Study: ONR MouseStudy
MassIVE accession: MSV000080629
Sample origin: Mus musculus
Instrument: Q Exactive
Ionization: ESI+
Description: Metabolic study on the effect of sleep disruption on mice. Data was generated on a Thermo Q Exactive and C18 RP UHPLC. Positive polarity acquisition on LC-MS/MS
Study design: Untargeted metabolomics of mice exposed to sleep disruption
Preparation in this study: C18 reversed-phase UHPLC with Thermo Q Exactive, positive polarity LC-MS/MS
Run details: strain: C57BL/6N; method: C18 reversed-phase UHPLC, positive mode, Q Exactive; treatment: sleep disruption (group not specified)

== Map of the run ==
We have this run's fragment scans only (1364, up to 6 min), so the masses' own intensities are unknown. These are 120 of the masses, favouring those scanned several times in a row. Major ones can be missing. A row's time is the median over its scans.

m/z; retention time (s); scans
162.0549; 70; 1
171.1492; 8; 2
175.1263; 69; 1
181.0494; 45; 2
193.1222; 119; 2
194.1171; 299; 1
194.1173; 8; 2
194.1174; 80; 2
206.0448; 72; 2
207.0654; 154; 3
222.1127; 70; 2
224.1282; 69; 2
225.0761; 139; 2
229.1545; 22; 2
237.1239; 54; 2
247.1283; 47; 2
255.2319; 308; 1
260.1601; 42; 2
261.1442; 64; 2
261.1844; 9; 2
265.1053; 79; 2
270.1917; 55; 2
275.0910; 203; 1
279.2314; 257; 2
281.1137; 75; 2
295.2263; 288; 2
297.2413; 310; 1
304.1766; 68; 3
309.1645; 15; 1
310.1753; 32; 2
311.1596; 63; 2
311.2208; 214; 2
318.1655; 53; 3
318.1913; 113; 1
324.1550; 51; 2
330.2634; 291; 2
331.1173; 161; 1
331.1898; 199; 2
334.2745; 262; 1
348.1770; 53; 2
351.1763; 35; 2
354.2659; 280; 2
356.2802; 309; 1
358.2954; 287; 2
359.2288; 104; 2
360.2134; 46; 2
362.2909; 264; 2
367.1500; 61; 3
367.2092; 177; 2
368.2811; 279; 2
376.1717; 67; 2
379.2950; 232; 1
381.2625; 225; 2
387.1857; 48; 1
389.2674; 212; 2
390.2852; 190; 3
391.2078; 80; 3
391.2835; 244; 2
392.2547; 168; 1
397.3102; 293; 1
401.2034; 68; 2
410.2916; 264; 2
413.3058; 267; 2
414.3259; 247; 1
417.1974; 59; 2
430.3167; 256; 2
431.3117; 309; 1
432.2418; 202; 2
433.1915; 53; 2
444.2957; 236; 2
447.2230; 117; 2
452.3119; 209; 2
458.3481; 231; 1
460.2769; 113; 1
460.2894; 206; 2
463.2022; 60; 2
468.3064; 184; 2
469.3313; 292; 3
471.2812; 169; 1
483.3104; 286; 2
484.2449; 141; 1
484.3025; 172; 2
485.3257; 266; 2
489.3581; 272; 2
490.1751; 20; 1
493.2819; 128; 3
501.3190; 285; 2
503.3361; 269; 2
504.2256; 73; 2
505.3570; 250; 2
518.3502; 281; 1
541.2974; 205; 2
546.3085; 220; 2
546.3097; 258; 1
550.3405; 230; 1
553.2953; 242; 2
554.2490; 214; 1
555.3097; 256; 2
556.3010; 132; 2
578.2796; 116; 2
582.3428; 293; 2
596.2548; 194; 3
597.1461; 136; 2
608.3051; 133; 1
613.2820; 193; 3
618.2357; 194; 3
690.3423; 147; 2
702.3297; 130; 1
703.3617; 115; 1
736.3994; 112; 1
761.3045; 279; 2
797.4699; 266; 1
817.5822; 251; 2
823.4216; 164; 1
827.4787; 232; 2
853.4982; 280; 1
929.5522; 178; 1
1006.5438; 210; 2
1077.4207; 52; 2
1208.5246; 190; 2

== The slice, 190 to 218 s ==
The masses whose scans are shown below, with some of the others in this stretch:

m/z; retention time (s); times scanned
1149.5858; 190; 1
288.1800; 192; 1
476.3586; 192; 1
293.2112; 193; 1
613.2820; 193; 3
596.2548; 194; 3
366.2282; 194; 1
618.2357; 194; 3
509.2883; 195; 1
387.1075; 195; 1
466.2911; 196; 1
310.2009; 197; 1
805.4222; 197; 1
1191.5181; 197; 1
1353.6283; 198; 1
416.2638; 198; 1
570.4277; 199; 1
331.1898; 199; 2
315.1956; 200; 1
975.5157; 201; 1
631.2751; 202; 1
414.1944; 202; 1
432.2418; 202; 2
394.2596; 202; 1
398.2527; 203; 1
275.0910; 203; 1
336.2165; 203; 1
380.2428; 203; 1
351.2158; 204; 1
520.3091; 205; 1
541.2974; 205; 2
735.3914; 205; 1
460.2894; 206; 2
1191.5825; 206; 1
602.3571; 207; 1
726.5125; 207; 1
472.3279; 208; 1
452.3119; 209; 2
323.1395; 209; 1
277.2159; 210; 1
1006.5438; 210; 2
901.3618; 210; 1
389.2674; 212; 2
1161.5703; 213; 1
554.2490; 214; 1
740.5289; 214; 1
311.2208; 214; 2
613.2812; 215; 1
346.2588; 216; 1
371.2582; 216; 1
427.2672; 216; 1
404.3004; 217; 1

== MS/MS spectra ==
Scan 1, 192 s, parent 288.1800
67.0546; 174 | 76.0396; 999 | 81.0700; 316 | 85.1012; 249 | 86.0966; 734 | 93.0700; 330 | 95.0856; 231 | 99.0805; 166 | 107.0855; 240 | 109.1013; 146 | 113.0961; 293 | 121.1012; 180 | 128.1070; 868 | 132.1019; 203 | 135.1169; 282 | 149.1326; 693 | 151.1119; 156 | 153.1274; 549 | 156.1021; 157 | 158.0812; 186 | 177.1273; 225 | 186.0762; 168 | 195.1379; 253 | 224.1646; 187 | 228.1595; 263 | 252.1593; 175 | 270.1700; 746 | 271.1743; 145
Likely formula C14H25NO5 ([M+H]+, ion C14H26NO5+). Confidence 0.96. Class: Carboxylic acids and derivatives.
Fragment ions: 270.1700: C14H24NO4+; 252.1593: C14H22NO3+; 228.1595: C12H22NO3+; 224.1646: C13H22NO2+; 195.1379: C12H19O2+; 186.0762: C8H12NO4+; 177.1273: C12H17O+; 158.0812: C7H12NO3+; 156.1021: C8H14NO2+; 153.1274: C10H17O+; 151.1119: C10H15O+; 149.1326: C11H17+; 135.1169: C10H15+; 132.1019: C6H14NO2+; 128.1070: C7H14NO+; 121.1012: C9H13+; 113.0961: C7H13O+; 109.1013: C8H13+; 107.0855: C8H11+; 99.0805: C6H11O+; 95.0856: C7H11+; 93.0700: C7H9+; 86.0966: C5H12N+; 85.1012: C6H13+; 81.0700: C6H9+; 76.0396: C2H6NO2+; 67.0546: C5H7+

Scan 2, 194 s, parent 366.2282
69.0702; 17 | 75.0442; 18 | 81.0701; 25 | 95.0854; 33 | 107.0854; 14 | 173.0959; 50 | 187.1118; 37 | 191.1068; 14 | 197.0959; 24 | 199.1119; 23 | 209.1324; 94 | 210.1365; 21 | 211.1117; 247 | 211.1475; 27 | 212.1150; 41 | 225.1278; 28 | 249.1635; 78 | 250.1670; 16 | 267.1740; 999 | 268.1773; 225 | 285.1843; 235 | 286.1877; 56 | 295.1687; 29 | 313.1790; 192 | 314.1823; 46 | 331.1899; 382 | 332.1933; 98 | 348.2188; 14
Likely formula C20H28O5 ([M+NH4]+, ion C20H32NO5+). Confidence 0.95. Class: Prenol lipids.
Fragment ions: 331.1899: C20H27O4+; 313.1790: C20H25O3+; 285.1843: C19H25O2+; 267.1740: C19H23O+; 249.1635: C19H21+; 173.0959: C12H13O+

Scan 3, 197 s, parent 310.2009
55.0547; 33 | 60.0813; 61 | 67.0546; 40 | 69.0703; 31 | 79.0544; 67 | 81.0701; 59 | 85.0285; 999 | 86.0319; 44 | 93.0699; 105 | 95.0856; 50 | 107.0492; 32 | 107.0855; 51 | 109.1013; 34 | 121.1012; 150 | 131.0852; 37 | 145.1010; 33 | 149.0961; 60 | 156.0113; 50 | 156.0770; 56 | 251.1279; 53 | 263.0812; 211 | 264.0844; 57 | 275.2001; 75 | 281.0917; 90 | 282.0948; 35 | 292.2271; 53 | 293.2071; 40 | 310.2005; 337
Level 3: CAR 10:3 | C17H27NO4 | [M+H]+.
Fragment ions: 310.2005: precursor; 251.1279: C14H19O4+; 149.0961: C10H13O+; 121.1012: C9H13+; 107.0855: C8H11+; 95.0856: C7H11+; 93.0699: C7H9+; 85.0285: C4H5O2+; 81.0701: C6H9+; 79.0544: C6H7+; 67.0546: C5H7+; 60.0813: C3H10N+

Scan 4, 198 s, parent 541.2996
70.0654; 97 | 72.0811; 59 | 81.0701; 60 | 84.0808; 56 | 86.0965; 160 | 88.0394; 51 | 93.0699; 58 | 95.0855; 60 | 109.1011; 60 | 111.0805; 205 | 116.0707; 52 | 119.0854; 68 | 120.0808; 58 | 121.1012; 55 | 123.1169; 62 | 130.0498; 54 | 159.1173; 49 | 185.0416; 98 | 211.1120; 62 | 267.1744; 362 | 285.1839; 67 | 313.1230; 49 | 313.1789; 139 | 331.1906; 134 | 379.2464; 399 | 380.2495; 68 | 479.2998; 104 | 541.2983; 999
Neutral losses: C6H10O5 to 379.2464. Low-mass fragments fit 159.1173 C12H15+, 130.0498 C5H8NO3+, 123.1169 C9H15+, 121.1012 C9H13+, 120.0808 C8H10N+, 119.0854 C9H11+, 116.0707 C5H10NO2+, 111.0805 C7H11O+, 109.1011 C8H13+, 95.0855 C7H11+, 93.0699 C7H9+, 88.0394 C3H6NO2+, 86.0965 C5H12N+, 84.0808 C5H10N+, 81.0701 C6H9+, 72.0811 C4H10N+, 70.0654 C4H8N+.

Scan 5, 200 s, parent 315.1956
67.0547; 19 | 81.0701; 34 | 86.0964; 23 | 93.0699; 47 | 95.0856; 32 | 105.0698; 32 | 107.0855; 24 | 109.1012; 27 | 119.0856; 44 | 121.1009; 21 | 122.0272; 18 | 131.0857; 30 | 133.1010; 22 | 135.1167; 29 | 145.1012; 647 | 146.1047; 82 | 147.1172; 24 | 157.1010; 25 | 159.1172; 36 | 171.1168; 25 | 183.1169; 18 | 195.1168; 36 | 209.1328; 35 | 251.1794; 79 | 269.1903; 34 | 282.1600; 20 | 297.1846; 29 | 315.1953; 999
Ion formula C20H27O3+; adduct and structure open. Confidence 1.00.
Fragment ions: 315.1953: precursor; 297.1846: C20H25O2+; 269.1903: C19H25O+; 251.1794: C19H23+; 209.1328: C16H17+; 195.1168: C15H15+; 159.1172: C12H15+; 145.1012: C11H13+; 135.1167: C10H15+; 131.0857: C10H11+; 119.0856: C9H11+; 109.1012: C8H13+; 105.0698: C8H9+; 95.0856: C7H11+; 93.0699: C7H9+; 81.0701: C6H9+

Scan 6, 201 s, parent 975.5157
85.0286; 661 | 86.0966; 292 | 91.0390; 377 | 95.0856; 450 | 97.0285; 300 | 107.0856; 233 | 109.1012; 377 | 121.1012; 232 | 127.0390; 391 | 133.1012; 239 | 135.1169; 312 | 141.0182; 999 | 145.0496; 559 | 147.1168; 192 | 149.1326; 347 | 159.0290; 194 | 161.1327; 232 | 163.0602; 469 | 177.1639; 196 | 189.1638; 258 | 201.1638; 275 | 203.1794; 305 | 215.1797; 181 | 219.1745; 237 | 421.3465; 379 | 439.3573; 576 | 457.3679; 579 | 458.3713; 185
Low-mass fragments fit 161.1327 C12H17+, 149.1326 C11H17+, 147.1168 C11H15+, 135.1169 C10H15+, 133.1012 C10H13+, 121.1012 C9H13+, 109.1012 C8H13+, 107.0856 C8H11+, 97.0285 C5H5O2+, 95.0856 C7H11+, 91.0390 C3H7O3+, 86.0966 C5H12N+, 85.0286 C4H5O2+.

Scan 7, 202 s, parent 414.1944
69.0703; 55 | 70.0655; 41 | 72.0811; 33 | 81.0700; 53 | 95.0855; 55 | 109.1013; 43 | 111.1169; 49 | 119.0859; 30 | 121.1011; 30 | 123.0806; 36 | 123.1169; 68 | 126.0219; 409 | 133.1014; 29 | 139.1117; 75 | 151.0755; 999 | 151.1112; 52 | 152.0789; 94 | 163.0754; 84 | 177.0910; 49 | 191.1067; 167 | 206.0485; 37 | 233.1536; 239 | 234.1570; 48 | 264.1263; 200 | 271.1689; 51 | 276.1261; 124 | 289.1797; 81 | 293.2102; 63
Likely formula C20H31NO6S ([M+H]+, ion C20H32NO6S+). Confidence 0.96.
Fragment ions: 293.2102: C18H29O3+; 289.1797: C18H25O3+; 276.1261: C12H22NO4S+; 271.1689: C18H23O2+; 264.1263: C11H22NO4S+; 233.1536: C15H21O2+; 191.1067: C12H15O2+; 177.0910: C11H13O2+; 163.0754: C10H11O2+; 151.1112: C10H15O+; 151.0755: C9H11O2+; 139.1117: C9H15O+; 126.0219: C2H8NO3S+; 123.1169: C9H15+; 111.1169: C8H15+; 109.1013: C8H13+; 95.0855: C7H11+; 81.0700: C6H9+; 70.0655: C4H8N+; 69.0703: C5H9+
Structure candidates for C20H31NO6S [M+H]+, most likely first: Cc1c(O)cc2c(c1C)OC(C)(CCCC(C)C(=O)NCCS(=O)(=O)O)CC2 (in silico): 0.21; none of these: 0.79

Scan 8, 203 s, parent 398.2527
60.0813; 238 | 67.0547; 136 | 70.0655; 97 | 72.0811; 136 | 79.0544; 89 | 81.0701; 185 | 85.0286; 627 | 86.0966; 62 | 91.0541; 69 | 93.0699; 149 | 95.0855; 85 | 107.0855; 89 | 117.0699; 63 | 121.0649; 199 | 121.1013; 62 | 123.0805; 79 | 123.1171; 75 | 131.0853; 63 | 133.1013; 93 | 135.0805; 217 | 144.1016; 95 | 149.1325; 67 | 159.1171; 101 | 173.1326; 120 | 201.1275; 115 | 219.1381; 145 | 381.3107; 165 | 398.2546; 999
Lipid: CAR 14:3;O2 (C21H35NO6, [M+H]+).
Fragment ions: 398.2546: precursor; 219.1381: C14H19O2+; 201.1275: C14H17O+; 173.1326: C13H17+; 159.1171: C12H15+; 149.1325: C11H17+; 144.1016: C7H14NO2+; 135.0805: C9H11O+; 133.1013: C10H13+; 131.0853: C10H11+; 123.1171: C9H15+; 123.0805: C8H11O+; 121.1013: C9H13+; 121.0649: C8H9O+; 117.0699: C9H9+; 107.0855: C8H11+; 95.0855: C7H11+; 93.0699: C7H9+; 91.0541: C7H7+; 86.0966: C5H12N+; 85.0286: C4H5O2+; 81.0701: C6H9+; 79.0544: C6H7+; 72.0811: C4H10N+; 70.0655: C4H8N+; 67.0547: C5H7+; 60.0813: C3H10N+

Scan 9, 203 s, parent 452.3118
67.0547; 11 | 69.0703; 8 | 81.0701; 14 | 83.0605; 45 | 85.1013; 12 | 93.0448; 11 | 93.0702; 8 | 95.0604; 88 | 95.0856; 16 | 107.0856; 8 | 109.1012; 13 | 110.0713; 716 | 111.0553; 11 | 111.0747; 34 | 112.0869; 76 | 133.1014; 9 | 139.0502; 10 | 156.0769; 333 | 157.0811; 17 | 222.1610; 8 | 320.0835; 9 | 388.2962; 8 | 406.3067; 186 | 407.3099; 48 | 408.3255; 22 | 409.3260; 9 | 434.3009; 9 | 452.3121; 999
Likely formula C24H41N3O5 ([M+H]+, ion C24H42N3O5+). Confidence 0.91. Class: Carboxylic acids and derivatives.
Fragment ions: 452.3121: precursor; 406.3067: C23H40N3O3+; 156.0769: C6H10N3O2+; 112.0869: C5H10N3+; 110.0713: C5H8N3+; 95.0604: C5H7N2+; 83.0605: C4H7N2+
Structure candidates for C24H41N3O5 [M+H]+, most likely first: O=C(O)CCCCCCCCCCCCCCCCC(=O)NC(Cc1cnc[nH]1)C(=O)O (in silico): 0.09; O=C(CCCCCCCC1OC1CCCCCCCCO)NC(Cc1cnc[nH]1)C(=O)O (in silico): 0.05; none of these: 0.86

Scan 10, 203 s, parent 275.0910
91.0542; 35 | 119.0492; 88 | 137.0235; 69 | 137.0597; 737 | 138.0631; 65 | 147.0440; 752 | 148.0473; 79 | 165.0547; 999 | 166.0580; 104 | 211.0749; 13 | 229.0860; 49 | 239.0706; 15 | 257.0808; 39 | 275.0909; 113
Likely formula C15H14O5 ([M+H]+, ion C15H15O5+). Confidence 0.98. Class: Stilbenes.
Fragment ions: 275.0909: precursor; 229.0860: C14H13O3+; 165.0547: C9H9O3+; 147.0440: C9H7O2+; 137.0597: C8H9O2+; 137.0235: C7H5O3+; 119.0492: C8H7O+
Structure candidates for C15H14O5 [M+H]+, most likely first: 1,2-bis(3,4-dihydroxyphenyl)propan-1-one, CC(C(=O)c1ccc(O)c(O)c1)c1ccc(O)c(O)c1: 0.18; none of these: 0.82

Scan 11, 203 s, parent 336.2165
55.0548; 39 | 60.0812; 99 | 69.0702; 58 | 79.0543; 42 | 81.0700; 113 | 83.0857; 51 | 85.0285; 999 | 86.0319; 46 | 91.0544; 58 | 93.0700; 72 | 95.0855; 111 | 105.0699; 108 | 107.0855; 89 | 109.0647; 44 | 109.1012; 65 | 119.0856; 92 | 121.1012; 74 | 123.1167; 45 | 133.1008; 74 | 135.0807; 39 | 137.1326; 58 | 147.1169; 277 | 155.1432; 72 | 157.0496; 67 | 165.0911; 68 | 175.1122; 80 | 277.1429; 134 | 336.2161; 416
Ion formula C19H30NO4+; adduct and structure open. Confidence 1.00. Class: Fatty Acyls.
Fragment ions: 336.2161: precursor; 277.1429: C16H21O4+; 175.1122: C12H15O+; 165.0911: C10H13O2+; 157.0496: C7H9O4+; 155.1432: C10H19O+; 147.1169: C11H15+; 137.1326: C10H17+; 133.1008: C10H13+; 123.1167: C9H15+; 121.1012: C9H13+; 119.0856: C9H11+; 109.1012: C8H13+; 109.0647: C7H9O+; 107.0855: C8H11+; 105.0699: C8H9+; 95.0855: C7H11+; 93.0700: C7H9+; 91.0544: C7H7+; 85.0285: C4H5O2+; 83.0857: C6H11+; 81.0700: C6H9+; 79.0543: C6H7+; 69.0702: C5H9+; 60.0812: C3H10N+

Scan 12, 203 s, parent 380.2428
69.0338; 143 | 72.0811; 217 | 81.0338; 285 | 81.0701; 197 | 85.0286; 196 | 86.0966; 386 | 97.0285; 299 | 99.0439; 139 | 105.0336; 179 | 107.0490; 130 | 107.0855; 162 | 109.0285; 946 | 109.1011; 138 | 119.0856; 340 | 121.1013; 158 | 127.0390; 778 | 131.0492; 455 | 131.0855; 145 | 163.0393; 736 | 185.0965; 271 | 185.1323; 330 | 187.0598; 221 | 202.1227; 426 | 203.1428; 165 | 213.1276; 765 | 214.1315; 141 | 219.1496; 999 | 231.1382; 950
Tentative composition C21H34NO5+. Confidence 0.80.
Fragment ions: 231.1382: C15H19O2+; 203.1428: C14H19O+; 202.1227: C13H16NO+; 187.0598: C8H11O5+; 185.1323: C14H17+; 185.0965: C13H13O+; 163.0393: C9H7O3+; 131.0855: C10H11+; 131.0492: C9H7O+; 127.0390: C6H7O3+; 121.1013: C9H13+; 119.0856: C9H11+; 109.1011: C8H13+; 109.0285: C6H5O2+; 107.0855: C8H11+; 107.0490: C7H7O+; 105.0336: C7H5O+; 99.0439: C5H7O2+; 97.0285: C5H5O2+; 86.0966: C5H12N+; 85.0286: C4H5O2+; 81.0701: C6H9+; 81.0338: C5H5O+; 72.0811: C4H10N+; 69.0338: C4H5O+

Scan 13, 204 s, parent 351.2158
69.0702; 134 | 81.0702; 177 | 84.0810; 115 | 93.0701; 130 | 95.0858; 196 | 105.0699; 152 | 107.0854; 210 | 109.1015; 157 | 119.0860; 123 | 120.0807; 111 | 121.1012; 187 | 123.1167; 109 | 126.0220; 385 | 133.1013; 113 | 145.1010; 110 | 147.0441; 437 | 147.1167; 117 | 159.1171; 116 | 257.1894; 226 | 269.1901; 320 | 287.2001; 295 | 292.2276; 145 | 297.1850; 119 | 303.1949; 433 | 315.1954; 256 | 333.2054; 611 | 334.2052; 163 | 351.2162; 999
Precursor ion composition C20H31O5+; no structure assigned.
Fragment ions: 351.2162: precursor; 333.2054: C20H29O4+; 315.1954: C20H27O3+; 303.1949: C19H27O3+; 297.1850: C20H25O2+; 287.2001: C19H27O2+; 269.1901: C19H25O+; 257.1894: C18H25O+; 159.1171: C12H15+; 147.1167: C11H15+; 147.0441: C9H7O2+; 145.1010: C11H13+; 133.1013: C10H13+; 123.1167: C9H15+; 121.1012: C9H13+; 119.0860: C9H11+; 109.1015: C8H13+; 107.0854: C8H11+; 105.0699: C8H9+; 95.0858: C7H11+; 93.0701: C7H9+; 81.0702: C6H9+; 69.0702: C5H9+

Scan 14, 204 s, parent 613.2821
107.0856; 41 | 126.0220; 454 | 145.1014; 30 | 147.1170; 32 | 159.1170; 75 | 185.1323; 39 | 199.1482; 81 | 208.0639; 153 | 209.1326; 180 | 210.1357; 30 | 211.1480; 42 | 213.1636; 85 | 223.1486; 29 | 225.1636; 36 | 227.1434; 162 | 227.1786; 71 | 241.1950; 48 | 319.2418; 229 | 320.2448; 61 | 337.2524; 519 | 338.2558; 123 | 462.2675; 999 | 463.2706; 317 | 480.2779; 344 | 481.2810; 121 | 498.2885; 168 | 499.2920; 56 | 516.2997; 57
[M+NH4]+ of C26H45NO10S2; a weak lead is 3-Sulfocholyltaurine, CC(CCC(=O)NCCS(=O)(=O)O)C1CCC2C3C(O)CC4CC(OS(=O)(=O)O)CCC4(C)C3CC(O)C12C or something close to it. Confidence 0.52.
Fragment ions: 516.2997: C26H46NO7S+; 480.2779: C22H42NO10+; 462.2675: C22H40NO9+; 241.1950: C18H25+; 227.1786: C17H23+; 227.1434: C16H19O+; 213.1636: C16H21+; 211.1480: C16H19+; 208.0639: C7H14NO4S+; 199.1482: C15H19+; 159.1170: C12H15+; 126.0220: C2H8NO3S+; 107.0856: C8H11+
Structure candidates for C26H45NO10S2 [M+NH4]+, most likely first: 3-Sulfocholyltaurine, CC(CCC(=O)NCCS(=O)(=O)O)C1CCC2C3C(O)CC4CC(OS(=O)(=O)O)CCC4(C)C3CC(O)C12C: 0.28; CC(CCC(=O)NCCS(=O)(=O)O)C1CCC2C3C(OS(=O)(=O)O)CC4CC(O)CCC4(C)C3CC(O)C12C: 0.14; CC(CCC(=O)NCCS(=O)(=O)O)C1CCC2C3C(O)CC4CC(O)CCC4(C)C3CC(OS(=O)(=O)O)C12C (in silico): 0.03; none of these: 0.55

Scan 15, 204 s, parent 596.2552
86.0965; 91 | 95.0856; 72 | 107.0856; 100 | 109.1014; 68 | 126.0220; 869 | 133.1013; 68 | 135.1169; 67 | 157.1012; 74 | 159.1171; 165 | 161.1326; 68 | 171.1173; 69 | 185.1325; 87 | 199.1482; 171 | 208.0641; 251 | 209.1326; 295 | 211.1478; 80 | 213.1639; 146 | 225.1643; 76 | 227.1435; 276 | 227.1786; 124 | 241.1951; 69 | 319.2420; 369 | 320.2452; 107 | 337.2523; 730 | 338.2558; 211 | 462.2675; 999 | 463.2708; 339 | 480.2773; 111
Elutes with scan 14, and the two masses fit one molecule, C26H45NO10S2, as [M+NH4]+ there and [M+H]+ here. [M+H]+ of C26H45NO10S2; a weak lead is 3-Sulfocholyltaurine, CC(CCC(=O)NCCS(=O)(=O)O)C1CCC2C3C(O)CC4CC(OS(=O)(=O)O)CCC4(C)C3CC(O)C12C or something close to it. Confidence 0.52. Class: Steroids and steroid derivatives.
Fragment ions: 462.2675: C22H40NO9+; 337.2523: C24H33O+; 319.2420: C24H31+; 241.1951: C18H25+; 227.1786: C17H23+; 227.1435: C16H19O+; 225.1643: C17H21+; 213.1639: C16H21+; 211.1478: C16H19+; 209.1326: C16H17+; 208.0641: C7H14NO4S+; 199.1482: C15H19+; 185.1325: C14H17+; 171.1173: C13H15+; 161.1326: C12H17+; 159.1171: C12H15+; 157.1012: C12H13+; 135.1169: C10H15+; 133.1013: C10H13+; 126.0220: C2H8NO3S+; 109.1014: C8H13+; 107.0856: C8H11+; 95.0856: C7H11+; 86.0965: C5H12N+
Structure candidates for C26H45NO10S2 [M+H]+, most likely first: 3-Sulfocholyltaurine, CC(CCC(=O)NCCS(=O)(=O)O)C1CCC2C3C(O)CC4CC(OS(=O)(=O)O)CCC4(C)C3CC(O)C12C: 0.31; CC(CCC(=O)NCCS(=O)(=O)O)C1CCC2C3C(OS(=O)(=O)O)CC4CC(O)CCC4(C)C3CC(O)C12C: 0.12; CC(CCC(=O)NCCS(=O)(=O)O)C1CCC2C3C(OS(=O)(=O)O)C(O)C4CC(O)CCC4(C)C3CCC12C: 0.04; none of these: 0.53

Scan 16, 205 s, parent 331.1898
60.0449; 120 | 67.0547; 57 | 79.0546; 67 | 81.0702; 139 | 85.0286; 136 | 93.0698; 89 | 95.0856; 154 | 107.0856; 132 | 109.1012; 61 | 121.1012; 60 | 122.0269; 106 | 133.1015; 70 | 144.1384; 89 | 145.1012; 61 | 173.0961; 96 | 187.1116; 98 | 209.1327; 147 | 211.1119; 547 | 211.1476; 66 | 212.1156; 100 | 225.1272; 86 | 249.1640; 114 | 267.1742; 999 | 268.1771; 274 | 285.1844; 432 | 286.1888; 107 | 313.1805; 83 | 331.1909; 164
Ion formula C20H27O4+; adduct and structure open. Confidence 1.00.
Fragment ions: 331.1909: precursor; 313.1805: C20H25O3+; 285.1844: C19H25O2+; 267.1742: C19H23O+; 249.1640: C19H21+; 225.1272: C16H17O+; 211.1476: C16H19+; 211.1119: C15H15O+; 209.1327: C16H17+; 187.1116: C13H15O+; 173.0961: C12H13O+; 145.1012: C11H13+; 133.1015: C10H13+; 121.1012: C9H13+; 109.1012: C8H13+; 107.0856: C8H11+; 95.0856: C7H11+; 93.0698: C7H9+; 85.0286: C4H5O2+; 81.0702: C6H9+; 79.0546: C6H7+; 67.0547: C5H7+

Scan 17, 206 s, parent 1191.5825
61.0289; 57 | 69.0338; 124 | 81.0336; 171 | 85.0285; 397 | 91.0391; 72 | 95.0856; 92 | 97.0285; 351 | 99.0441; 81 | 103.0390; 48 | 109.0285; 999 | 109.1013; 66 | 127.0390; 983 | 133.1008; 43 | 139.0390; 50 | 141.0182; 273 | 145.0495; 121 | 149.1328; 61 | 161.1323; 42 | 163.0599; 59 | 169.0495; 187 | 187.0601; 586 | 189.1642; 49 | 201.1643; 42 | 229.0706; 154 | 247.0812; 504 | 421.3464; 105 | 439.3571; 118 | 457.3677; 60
Ion formula C57H91O26+; adduct and structure open. Confidence 0.98.
Fragment ions: 457.3677: C30H49O3+; 439.3571: C30H47O2+; 421.3464: C30H45O+; 247.0812: C10H15O7+; 229.0706: C10H13O6+; 201.1643: C15H21+; 189.1642: C14H21+; 187.0601: C8H11O5+; 169.0495: C8H9O4+; 163.0599: C6H11O5+; 161.1323: C12H17+; 149.1328: C11H17+; 145.0495: C6H9O4+; 141.0182: C6H5O4+; 139.0390: C7H7O3+; 133.1008: C10H13+; 127.0390: C6H7O3+; 109.1013: C8H13+; 109.0285: C6H5O2+; 103.0390: C4H7O3+; 99.0441: C5H7O2+; 97.0285: C5H5O2+; 95.0856: C7H11+; 91.0391: C3H7O3+; 85.0285: C4H5O2+; 81.0336: C5H5O+; 69.0338: C4H5O+; 61.0289: C2H5O2+

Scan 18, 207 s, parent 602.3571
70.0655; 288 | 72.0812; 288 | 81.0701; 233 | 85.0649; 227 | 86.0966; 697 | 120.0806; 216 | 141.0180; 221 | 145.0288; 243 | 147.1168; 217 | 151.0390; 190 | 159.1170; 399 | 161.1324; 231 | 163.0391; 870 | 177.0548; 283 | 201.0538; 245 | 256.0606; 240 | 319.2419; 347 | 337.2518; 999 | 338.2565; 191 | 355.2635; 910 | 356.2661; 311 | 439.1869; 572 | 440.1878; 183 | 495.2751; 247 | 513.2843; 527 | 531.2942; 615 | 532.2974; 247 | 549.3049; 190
Ion formula C30H52NO11+; adduct and structure open. Confidence 1.00.
Fragment ions: 549.3049: C30H45O9+; 531.2942: C30H43O8+; 513.2843: C30H41O7+; 319.2419: C24H31+; 256.0606: C14H10NO4+; 201.0538: C12H9O3+; 177.0548: C10H9O3+; 163.0391: C9H7O3+; 161.1324: C12H17+; 159.1170: C12H15+; 151.0390: C8H7O3+; 147.1168: C11H15+; 145.0288: C9H5O2+; 141.0180: C6H5O4+; 85.0649: C5H9O+; 81.0701: C6H9+

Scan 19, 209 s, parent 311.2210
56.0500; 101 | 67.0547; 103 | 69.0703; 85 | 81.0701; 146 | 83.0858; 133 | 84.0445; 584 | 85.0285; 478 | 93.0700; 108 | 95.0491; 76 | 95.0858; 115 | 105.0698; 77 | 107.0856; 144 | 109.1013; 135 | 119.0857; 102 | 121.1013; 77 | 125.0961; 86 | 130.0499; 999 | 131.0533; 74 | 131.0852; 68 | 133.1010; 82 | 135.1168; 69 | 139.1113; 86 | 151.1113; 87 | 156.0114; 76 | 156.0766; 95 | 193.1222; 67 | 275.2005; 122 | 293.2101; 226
Likely formula C18H32O5 ([M+H-H2O]+, ion C18H31O4+). This scan alone may not settle the call. Confidence 0.72.
Fragment ions: 293.2101: C18H29O3+; 275.2005: C18H27O2+; 193.1222: C12H17O2+; 151.1113: C10H15O+; 139.1113: C9H15O+; 135.1168: C10H15+; 133.1010: C10H13+; 131.0852: C10H11+; 125.0961: C8H13O+; 121.1013: C9H13+; 119.0857: C9H11+; 109.1013: C8H13+; 107.0856: C8H11+; 105.0698: C8H9+; 95.0858: C7H11+; 95.0491: C6H7O+; 93.0700: C7H9+; 85.0285: C4H5O2+; 83.0858: C6H11+; 81.0701: C6H9+; 69.0703: C5H9+; 67.0547: C5H7+

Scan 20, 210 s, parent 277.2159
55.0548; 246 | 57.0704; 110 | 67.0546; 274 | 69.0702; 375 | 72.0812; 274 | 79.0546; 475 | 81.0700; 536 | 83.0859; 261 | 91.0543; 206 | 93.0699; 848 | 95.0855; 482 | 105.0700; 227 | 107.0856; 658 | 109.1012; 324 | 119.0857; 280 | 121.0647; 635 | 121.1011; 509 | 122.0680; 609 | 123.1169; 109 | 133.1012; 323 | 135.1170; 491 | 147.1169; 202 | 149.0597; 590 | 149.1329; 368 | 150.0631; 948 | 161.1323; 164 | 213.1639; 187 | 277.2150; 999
Ion formula C18H29O2+; adduct and structure open. Confidence 1.00.
Fragment ions: 277.2150: precursor; 213.1639: C16H21+; 161.1323: C12H17+; 149.1329: C11H17+; 149.0597: C9H9O2+; 147.1169: C11H15+; 135.1170: C10H15+; 133.1012: C10H13+; 123.1169: C9H15+; 121.1011: C9H13+; 121.0647: C8H9O+; 119.0857: C9H11+; 109.1012: C8H13+; 107.0856: C8H11+; 105.0700: C8H9+; 95.0855: C7H11+; 93.0699: C7H9+; 91.0543: C7H7+; 83.0859: C6H11+; 81.0700: C6H9+; 79.0546: C6H7+; 69.0702: C5H9+; 67.0546: C5H7+; 57.0704: C4H9+; 55.0548: C4H7+

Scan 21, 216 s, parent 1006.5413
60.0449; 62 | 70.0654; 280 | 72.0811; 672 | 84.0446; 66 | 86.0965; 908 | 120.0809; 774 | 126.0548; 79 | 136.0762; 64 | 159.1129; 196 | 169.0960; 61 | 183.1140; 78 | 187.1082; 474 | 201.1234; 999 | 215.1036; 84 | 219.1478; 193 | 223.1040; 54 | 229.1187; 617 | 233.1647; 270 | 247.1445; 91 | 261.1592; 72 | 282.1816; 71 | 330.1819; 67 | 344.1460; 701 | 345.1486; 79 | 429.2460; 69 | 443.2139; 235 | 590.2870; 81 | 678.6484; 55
Tentative composition C47H76N9O15+. Confidence 0.72.
Fragment ions: 330.1819: C18H24N3O3+; 282.1816: C14H24N3O3+; 261.1592: C15H21N2O2+; 247.1445: C14H19N2O2+; 233.1647: C14H21N2O+; 201.1234: C9H17N2O3+; 187.1082: C8H15N2O3+; 159.1129: C7H15N2O2+; 136.0762: C8H10NO+; 126.0548: C6H8NO2+; 120.0809: C8H10N+; 86.0965: C5H12N+; 84.0446: C4H6NO+; 72.0811: C4H10N+; 70.0654: C4H8N+; 60.0449: C2H6NO+

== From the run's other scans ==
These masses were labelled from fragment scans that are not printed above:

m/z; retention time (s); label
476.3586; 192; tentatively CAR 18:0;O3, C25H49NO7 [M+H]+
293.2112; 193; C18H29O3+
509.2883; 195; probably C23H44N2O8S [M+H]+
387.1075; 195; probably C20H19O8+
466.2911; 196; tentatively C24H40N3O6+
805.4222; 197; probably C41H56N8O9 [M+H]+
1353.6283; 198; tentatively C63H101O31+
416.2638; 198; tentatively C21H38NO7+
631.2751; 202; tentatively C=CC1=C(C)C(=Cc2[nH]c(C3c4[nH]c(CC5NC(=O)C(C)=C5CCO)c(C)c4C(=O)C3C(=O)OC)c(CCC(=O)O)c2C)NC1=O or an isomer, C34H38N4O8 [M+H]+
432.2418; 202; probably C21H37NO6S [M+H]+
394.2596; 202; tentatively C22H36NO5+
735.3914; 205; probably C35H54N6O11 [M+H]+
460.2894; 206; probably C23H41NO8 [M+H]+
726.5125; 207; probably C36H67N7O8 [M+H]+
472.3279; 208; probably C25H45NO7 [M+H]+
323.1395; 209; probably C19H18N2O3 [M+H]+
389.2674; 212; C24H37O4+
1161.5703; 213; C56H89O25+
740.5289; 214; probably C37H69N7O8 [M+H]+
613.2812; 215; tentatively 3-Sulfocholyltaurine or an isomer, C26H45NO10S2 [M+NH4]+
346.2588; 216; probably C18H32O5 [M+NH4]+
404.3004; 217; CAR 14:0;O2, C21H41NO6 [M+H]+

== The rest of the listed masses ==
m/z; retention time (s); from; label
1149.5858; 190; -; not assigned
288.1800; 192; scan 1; probably C14H25NO5 [M+H]+
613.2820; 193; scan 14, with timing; probably [M+NH4]+ of the molecule that gives 596.2548 (tentatively 3-Sulfocholyltaurine or an isomer)
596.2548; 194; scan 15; tentatively 3-Sulfocholyltaurine or an isomer, C26H45NO10S2 [M+H]+
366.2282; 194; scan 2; probably C20H28O5 [M+NH4]+
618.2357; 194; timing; probably [M+Na]+ of the molecule that gives 596.2548 (tentatively 3-Sulfocholyltaurine or an isomer)
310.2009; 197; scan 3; CAR 10:3, C17H27NO4 [M+H]+
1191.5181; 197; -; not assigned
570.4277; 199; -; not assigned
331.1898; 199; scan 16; C20H27O4+
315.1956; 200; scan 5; C20H27O3+
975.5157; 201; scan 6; not assigned
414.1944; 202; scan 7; probably C20H31NO6S [M+H]+
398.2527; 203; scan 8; CAR 14:3;O2, C21H35NO6 [M+H]+
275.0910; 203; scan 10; probably C15H14O5 [M+H]+
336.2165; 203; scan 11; C19H30NO4+
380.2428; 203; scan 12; tentatively C21H34NO5+
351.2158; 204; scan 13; C20H31O5+
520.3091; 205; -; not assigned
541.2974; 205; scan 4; not assigned
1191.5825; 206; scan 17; C57H91O26+
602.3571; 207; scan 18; C30H52NO11+
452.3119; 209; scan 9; probably C24H41N3O5 [M+H]+
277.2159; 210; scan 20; C18H29O2+
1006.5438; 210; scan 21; tentatively C47H76N9O15+
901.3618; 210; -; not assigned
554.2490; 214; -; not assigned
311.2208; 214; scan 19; probably C18H32O5 [M+H-H2O]+
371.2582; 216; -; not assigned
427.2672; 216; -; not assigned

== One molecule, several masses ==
- At 194 s, 3 masses probably come from one molecule, tentatively 3-Sulfocholyltaurine or an isomer (C26H45NO10S2): 596.2548 [M+H]+, 618.2357 [M+Na]+ and 613.2820 [M+NH4]+.